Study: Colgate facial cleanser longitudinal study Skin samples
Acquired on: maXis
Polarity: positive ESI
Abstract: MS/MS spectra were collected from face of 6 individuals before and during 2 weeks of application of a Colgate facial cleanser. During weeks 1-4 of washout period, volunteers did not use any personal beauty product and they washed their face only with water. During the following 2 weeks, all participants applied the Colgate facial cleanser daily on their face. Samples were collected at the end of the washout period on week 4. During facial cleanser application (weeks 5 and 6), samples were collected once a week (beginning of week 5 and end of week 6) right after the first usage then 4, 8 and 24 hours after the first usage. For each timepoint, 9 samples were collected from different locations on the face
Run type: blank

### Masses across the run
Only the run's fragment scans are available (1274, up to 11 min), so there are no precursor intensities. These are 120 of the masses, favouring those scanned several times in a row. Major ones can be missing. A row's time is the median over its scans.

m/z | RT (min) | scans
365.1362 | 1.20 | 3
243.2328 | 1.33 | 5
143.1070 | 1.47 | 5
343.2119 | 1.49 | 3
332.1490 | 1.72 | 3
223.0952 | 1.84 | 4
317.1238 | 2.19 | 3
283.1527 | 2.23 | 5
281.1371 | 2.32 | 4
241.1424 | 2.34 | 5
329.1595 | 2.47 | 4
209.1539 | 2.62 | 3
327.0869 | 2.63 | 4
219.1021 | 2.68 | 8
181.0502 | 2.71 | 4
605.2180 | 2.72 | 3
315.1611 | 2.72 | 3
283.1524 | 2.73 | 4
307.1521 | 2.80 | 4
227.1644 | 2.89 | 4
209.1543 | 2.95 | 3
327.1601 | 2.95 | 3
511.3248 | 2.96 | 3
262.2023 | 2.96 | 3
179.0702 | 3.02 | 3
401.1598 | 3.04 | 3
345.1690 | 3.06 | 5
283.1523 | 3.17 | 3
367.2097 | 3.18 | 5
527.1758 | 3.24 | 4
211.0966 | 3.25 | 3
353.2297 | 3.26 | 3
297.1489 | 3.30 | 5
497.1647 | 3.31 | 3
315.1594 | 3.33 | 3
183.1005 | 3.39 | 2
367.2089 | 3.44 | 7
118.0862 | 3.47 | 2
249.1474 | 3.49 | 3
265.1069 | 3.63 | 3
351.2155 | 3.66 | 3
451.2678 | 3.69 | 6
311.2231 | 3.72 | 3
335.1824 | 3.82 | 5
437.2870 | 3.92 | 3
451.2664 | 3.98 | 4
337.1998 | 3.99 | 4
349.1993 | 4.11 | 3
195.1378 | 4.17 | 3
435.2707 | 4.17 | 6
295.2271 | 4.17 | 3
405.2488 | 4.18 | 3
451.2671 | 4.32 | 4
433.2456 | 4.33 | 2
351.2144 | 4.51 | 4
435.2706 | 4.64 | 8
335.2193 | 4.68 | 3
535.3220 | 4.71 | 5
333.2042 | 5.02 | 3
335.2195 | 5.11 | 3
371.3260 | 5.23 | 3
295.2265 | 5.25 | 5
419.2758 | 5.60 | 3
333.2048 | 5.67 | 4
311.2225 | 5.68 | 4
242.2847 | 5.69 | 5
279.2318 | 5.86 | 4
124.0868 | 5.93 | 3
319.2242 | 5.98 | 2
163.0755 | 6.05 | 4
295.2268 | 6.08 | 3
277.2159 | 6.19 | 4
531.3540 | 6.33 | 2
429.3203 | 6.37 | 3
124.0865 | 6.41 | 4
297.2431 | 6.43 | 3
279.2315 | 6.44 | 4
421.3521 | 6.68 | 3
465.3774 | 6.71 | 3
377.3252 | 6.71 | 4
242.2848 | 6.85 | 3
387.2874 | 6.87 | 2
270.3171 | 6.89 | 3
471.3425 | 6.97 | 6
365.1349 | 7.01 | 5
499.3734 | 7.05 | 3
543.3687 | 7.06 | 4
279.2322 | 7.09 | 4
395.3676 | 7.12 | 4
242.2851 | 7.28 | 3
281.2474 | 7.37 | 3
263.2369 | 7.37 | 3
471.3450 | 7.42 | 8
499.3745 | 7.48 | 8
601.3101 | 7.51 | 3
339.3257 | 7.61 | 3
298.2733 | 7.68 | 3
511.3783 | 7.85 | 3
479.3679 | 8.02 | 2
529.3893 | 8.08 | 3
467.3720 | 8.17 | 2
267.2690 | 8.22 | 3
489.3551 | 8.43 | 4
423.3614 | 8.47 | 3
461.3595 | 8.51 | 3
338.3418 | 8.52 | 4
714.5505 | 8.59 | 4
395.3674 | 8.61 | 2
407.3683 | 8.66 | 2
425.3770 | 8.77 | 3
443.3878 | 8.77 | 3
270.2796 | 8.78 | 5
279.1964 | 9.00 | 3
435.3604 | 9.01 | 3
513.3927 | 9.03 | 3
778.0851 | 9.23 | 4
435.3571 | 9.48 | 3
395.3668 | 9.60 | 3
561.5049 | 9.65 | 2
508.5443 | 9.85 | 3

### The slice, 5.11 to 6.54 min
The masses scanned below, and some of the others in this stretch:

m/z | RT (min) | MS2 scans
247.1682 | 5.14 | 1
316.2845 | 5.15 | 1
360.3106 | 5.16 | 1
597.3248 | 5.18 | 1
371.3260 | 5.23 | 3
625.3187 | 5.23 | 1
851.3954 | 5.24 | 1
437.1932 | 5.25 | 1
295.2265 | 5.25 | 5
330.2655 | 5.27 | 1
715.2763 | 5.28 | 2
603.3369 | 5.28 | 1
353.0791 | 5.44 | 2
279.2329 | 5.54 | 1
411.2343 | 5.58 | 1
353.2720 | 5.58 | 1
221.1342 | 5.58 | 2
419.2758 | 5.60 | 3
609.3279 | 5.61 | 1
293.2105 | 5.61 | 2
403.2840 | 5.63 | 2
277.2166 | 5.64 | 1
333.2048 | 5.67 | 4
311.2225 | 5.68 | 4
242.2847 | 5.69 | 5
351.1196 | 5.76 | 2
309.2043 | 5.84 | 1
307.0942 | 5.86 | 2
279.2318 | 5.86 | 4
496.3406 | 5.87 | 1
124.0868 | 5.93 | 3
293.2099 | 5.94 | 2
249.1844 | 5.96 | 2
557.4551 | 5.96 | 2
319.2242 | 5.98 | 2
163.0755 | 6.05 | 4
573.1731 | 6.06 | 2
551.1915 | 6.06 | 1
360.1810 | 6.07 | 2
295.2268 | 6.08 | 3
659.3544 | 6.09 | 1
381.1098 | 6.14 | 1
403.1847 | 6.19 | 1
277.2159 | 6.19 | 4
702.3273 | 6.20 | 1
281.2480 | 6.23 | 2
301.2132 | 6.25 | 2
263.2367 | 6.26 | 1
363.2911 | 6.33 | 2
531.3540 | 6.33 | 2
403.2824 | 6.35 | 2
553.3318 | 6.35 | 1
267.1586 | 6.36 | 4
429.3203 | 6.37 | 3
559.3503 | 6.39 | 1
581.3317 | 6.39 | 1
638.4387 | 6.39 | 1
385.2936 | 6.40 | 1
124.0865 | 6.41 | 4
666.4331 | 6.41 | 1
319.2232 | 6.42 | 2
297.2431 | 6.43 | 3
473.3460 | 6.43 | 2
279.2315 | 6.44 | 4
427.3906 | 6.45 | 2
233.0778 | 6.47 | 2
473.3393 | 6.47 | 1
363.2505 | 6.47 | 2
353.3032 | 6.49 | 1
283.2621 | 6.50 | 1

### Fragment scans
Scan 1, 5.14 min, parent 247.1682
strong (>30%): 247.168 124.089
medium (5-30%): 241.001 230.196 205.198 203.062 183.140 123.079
Best ion formula, uncertain: C16H23O2+. Confidence 0.52.

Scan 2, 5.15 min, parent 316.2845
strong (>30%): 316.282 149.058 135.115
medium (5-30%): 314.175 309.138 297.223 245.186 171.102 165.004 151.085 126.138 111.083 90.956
The ion is C18H38NO3+. This scan alone may not settle the call. Much of the strong signal is not assigned to this ion.

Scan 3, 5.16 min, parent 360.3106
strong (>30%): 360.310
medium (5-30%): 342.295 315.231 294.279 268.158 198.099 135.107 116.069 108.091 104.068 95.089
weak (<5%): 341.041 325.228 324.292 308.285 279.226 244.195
Best ion formula, uncertain: C20H42NO4+. This scan alone may not settle the call.

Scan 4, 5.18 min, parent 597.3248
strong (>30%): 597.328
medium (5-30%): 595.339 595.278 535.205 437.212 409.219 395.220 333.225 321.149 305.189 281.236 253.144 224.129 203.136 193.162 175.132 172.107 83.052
Best ion formula, uncertain: C29H50NaO11+. This ion alone may not settle the call.

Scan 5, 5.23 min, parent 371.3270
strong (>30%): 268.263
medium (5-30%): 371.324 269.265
Best ion formula, uncertain: C21H43N2O3+. This scan alone may not settle the call. Confidence 0.70.
Fragment ions:
- m/z 371.324 precursor
- m/z 268.263 C17H34NO+

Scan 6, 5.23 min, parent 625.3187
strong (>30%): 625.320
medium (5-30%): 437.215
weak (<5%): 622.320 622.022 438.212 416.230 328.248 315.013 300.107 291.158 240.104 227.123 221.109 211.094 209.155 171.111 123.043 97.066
Best ion formula, uncertain: C30H50NaO12+.
Fragment ions:
- m/z 625.320 precursor
- m/z 211.094 C9H16NaO4+
- m/z 123.043 C7H7O2+
- m/z 97.066 C6H9O+

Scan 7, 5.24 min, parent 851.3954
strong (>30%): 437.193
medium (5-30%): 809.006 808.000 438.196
Best ion formula, uncertain: C48H60NaO12+. Confidence 0.79.

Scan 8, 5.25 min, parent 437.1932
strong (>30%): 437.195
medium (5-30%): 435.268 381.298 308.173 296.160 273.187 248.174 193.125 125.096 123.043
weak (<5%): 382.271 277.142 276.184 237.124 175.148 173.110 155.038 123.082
Best ion formula, uncertain: C24H30NaO6+. This scan alone may not settle the call.

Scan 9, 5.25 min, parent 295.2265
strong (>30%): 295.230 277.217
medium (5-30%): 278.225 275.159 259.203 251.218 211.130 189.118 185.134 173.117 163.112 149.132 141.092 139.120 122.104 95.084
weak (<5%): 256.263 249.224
Losses from the precursor: H2O to 277.217. Candidate ion formulas, none certain: C18H31O3+, score 0.90. The first would be C18H30O3 as [M+H]+. Assuming C18H31O3+: fragment formulas: 277.217 C18H29O2+, 173.117 C9H17O3+, 163.112 C11H15O+, 149.132 C11H17+, 141.092 C8H13O2+. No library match.

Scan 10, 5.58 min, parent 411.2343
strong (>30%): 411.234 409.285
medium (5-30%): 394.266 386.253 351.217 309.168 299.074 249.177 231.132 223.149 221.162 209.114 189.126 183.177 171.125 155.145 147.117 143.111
Low-mass fragments fit 147.117 C11H15+. No formula scored well. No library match.

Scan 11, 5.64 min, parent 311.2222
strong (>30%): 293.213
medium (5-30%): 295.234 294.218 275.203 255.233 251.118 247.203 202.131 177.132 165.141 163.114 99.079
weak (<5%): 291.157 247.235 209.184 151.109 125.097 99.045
Likely formula C18H30O4 ([M+H]+, ion C18H31O4+). Confidence 0.98.
Fragment ions:
- m/z 293.213 C18H29O3+ loss of H2O
- m/z 255.233 C16H31O2+ loss of C2O2
- m/z 125.097 C8H13O+
- m/z 99.079 C6H11O+
- m/z 99.045 C5H7O2+

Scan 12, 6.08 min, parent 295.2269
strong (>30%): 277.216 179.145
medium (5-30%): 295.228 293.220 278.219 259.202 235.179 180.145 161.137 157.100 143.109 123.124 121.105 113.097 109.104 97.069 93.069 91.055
Likely formula C18H30O3 ([M+H]+, ion C18H31O3+). Confidence 0.93. Likely class: Fatty Acyls.
Fragment ions:
- m/z 295.228 precursor
- m/z 277.216 C18H29O2+ loss of H2O
- m/z 157.100 C12H13+
- m/z 113.097 C7H13O+
- m/z 93.069 C7H9+
- m/z 91.055 C7H7+

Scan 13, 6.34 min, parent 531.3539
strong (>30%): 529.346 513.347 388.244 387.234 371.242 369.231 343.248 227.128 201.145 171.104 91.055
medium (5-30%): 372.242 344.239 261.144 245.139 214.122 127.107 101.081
Best ion formula, uncertain: C26H52NaO9+. This ion alone may not settle the call.

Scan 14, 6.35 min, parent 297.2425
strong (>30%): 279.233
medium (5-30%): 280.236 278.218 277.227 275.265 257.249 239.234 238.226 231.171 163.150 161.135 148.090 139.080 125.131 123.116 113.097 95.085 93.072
The ion is C18H33O3+. Confidence 0.98.
Fragment ions:
- m/z 279.233 C18H31O2+ loss of H2O
- m/z 125.131 C9H17+
- m/z 123.116 C9H15+
- m/z 113.097 C7H13O+
- m/z 95.085 C7H11+

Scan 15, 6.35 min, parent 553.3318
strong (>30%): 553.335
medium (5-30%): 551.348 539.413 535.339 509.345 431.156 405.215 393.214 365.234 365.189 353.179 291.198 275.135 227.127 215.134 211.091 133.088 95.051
Losses from the precursor: CO2 to 509.345. No formula scored well. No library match.

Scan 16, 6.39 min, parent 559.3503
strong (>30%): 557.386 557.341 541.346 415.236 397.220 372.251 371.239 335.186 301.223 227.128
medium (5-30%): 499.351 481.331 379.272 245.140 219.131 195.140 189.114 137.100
Best ion formula, uncertain: C29H51O10+. This scan alone may not settle the call.

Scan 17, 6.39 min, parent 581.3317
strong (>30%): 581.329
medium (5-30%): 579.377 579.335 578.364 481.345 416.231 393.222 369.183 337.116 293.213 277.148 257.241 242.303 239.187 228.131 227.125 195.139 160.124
Best ion formula, uncertain: C29H50NaO10+.
Fragment ions:
- m/z 581.329 precursor
- m/z 393.222 C20H34NaO6+
- m/z 293.213 C18H29O3+
- m/z 227.125 C10H20NaO4+
- m/z 195.139 C12H19O2+

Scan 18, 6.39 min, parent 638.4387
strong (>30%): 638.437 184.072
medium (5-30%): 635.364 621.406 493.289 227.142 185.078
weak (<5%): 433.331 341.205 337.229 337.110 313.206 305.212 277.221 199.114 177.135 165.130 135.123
Probably PS O-26:0, C32H64NO9P, as [M+H]+. Confidence 0.72.
Fragment ions:
- m/z 638.437 precursor
- m/z 493.289 C24H46O8P+
- m/z 305.212 C19H29O3+
- m/z 227.142 C16H19O+
- m/z 184.072 C5H15NO4P+

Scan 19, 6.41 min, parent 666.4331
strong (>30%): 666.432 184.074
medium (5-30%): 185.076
A weak lead: PC 25:1;O2, C33H64NO10P, [M+H]+. Confidence 0.80.
Fragment ions:
- m/z 666.432 precursor
- m/z 184.074 C5H15NO4P+

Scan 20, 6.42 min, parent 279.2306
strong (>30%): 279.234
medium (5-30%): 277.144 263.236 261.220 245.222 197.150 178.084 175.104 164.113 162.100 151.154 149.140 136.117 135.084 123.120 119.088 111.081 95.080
Best ion formula, uncertain: C18H31O2+.

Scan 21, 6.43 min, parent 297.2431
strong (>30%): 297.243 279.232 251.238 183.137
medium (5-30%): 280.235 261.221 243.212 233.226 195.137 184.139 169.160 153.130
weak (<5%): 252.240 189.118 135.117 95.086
The ion is C18H33O3+. Confidence 1.00.
Fragment ions:
- m/z 297.243 precursor
- m/z 279.232 C18H31O2+ loss of H2O
- m/z 261.221 C18H29O+ loss of 2 H2O
- m/z 251.238 C17H31O+ loss of CH2O2
- m/z 243.212 C18H27+ loss of 3 H2O
- m/z 233.226 C17H29+ loss of CH2O2 + H2O
- m/z 195.137 C12H19O2+
- m/z 183.137 C11H19O2+
- m/z 169.160 C11H21O+
- m/z 135.117 C10H15+
- m/z 95.086 C7H11+

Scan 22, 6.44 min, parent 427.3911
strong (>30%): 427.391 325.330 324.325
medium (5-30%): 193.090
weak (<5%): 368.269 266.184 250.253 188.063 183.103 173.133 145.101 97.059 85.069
Tentatively carboxymethyl-dimethyl-[3-(octadecanoylamino)propyl]azanium, CCCCCCCCCCCCCCCCCC(=O)NCCC[N+](C)(C)CC(=O)[O-] or a related isomer (C25H50N2O3, [M+H]+). Confidence 0.55.
Fragment ions:
- m/z 427.391 precursor
- m/z 324.325 C21H42NO+
- m/z 250.253 C17H32N+
- m/z 183.103 C10H15O3+
- m/z 173.133 C13H17+
- m/z 145.101 C11H13+

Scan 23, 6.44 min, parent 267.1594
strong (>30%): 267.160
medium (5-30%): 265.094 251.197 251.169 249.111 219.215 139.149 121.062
Best ion formula, uncertain: C15H23O4+. This scan alone may not settle the call.

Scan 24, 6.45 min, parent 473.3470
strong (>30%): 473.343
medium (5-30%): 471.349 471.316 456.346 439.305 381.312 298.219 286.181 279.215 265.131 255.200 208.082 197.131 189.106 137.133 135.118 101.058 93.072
Best ion formula, uncertain: C26H49O7+. This scan alone may not settle the call.

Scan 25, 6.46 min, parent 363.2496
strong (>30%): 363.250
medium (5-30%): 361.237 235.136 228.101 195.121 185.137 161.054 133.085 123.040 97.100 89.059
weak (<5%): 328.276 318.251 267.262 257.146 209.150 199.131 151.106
Best ion formula, uncertain: C20H36NaO4+. This scan alone may not settle the call.

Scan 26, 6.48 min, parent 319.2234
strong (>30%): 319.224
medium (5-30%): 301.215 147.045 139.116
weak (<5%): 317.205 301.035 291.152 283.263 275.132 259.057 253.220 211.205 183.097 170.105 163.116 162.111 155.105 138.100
Best ion formula, uncertain: C20H31O3+. This scan alone may not settle the call.

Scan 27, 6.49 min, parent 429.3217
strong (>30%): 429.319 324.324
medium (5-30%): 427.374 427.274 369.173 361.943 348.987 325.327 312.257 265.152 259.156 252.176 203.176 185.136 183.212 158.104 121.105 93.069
Best ion formula, uncertain: C22H46NaO6+. This ion alone may not settle the call.

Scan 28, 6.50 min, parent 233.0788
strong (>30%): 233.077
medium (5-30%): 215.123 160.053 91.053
Best ion formula, uncertain: C11H14NaO4+. Confidence 0.51.
Structure candidates for C11H14O4 [M+Na]+, most likely first:
- 2-(4-ethoxyphenoxy)propanoic acid, CCOc1ccc(OC(C)C(=O)O)cc1 16%
- none of these 84%

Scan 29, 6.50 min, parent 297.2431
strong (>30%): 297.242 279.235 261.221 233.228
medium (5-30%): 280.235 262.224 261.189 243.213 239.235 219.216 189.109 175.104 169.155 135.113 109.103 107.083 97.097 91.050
The ion is C18H33O3+.

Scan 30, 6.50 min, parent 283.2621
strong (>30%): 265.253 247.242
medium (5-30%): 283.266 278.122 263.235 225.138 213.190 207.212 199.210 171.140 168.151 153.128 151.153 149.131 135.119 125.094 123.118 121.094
Likely formula C18H34O2 ([M+H]+, ion C18H35O2+).

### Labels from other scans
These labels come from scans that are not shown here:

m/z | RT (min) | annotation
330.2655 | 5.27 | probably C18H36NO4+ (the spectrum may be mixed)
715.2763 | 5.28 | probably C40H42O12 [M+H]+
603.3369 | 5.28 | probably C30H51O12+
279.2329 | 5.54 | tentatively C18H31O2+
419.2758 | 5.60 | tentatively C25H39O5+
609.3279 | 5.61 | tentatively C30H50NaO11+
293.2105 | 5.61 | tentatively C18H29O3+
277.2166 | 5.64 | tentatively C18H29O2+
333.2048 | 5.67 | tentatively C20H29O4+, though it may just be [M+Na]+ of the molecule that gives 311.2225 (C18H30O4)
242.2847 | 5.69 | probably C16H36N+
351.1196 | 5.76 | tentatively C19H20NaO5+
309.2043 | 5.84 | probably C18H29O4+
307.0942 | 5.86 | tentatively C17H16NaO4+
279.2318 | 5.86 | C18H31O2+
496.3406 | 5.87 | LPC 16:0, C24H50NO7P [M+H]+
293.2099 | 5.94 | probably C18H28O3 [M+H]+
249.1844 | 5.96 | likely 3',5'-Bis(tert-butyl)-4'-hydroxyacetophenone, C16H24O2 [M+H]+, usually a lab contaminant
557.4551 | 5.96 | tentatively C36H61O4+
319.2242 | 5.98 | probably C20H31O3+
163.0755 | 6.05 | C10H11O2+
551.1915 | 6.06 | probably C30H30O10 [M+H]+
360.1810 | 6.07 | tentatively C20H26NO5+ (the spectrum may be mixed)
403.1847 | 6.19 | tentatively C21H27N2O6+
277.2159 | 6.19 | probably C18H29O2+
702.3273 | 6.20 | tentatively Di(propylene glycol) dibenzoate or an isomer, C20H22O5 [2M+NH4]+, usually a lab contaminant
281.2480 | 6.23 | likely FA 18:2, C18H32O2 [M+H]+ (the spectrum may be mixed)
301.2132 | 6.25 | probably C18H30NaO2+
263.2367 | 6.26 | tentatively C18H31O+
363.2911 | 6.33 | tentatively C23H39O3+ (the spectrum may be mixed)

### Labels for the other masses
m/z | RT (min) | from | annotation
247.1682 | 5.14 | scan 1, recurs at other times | tentatively C16H23O2+ (perhaps background, or a peak's tail)
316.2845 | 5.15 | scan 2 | probably C18H38NO3+ (the spectrum may be mixed)
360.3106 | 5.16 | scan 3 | tentatively C20H42NO4+
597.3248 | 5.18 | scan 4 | tentatively C29H50NaO11+
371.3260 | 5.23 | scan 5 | tentatively C21H43N2O3+
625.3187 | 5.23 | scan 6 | tentatively C30H50NaO12+
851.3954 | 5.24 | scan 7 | tentatively C48H60NaO12+
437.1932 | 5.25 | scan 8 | tentatively C24H30NaO6+
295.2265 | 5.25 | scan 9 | not assigned
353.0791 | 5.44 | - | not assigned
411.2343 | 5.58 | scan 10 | not assigned
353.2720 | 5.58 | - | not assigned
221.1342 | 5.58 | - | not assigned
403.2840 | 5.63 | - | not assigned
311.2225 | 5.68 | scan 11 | probably C18H30O4 [M+H]+
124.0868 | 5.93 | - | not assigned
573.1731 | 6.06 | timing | probably [M+Na]+ of the molecule that gives 551.1915 (C30H30O10)
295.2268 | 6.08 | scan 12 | probably C18H30O3 [M+H]+
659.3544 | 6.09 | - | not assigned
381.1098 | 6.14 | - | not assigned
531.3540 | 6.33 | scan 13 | tentatively C26H52NaO9+
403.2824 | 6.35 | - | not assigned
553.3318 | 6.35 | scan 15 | not assigned
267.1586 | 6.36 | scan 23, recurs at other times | tentatively C15H23O4+ (perhaps background, or a peak's tail)
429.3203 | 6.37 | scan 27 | tentatively C22H46NaO6+
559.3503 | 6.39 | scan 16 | tentatively C29H51O10+
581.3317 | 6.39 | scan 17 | tentatively C29H50NaO10+
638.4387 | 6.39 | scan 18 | likely PS O-26:0, C32H64NO9P [M+H]+
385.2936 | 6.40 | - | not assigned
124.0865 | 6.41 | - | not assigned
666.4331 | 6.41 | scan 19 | tentatively PC 25:1;O2, C33H64NO10P [M+H]+
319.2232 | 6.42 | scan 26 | tentatively C20H31O3+
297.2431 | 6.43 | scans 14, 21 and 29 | C18H33O3+
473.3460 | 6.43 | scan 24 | tentatively C26H49O7+
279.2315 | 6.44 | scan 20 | tentatively C18H31O2+
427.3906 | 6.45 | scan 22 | tentatively carboxymethyl-dimethyl-[3-(octadecanoylamino)propyl]azanium or an isomer, C25H50N2O3 [M+H]+, usually a lab contaminant
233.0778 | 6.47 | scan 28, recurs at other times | tentatively C11H14NaO4+ (perhaps background, or a peak's tail)
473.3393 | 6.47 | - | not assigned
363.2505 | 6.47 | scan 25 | tentatively C20H36NaO4+
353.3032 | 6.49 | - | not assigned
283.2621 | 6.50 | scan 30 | probably C18H34O2 [M+H]+

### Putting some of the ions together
- At 6.06 min, 2 masses probably come from one molecule, C30H30O10: 551.1915 [M+H]+ and 573.1731 [M+Na]+.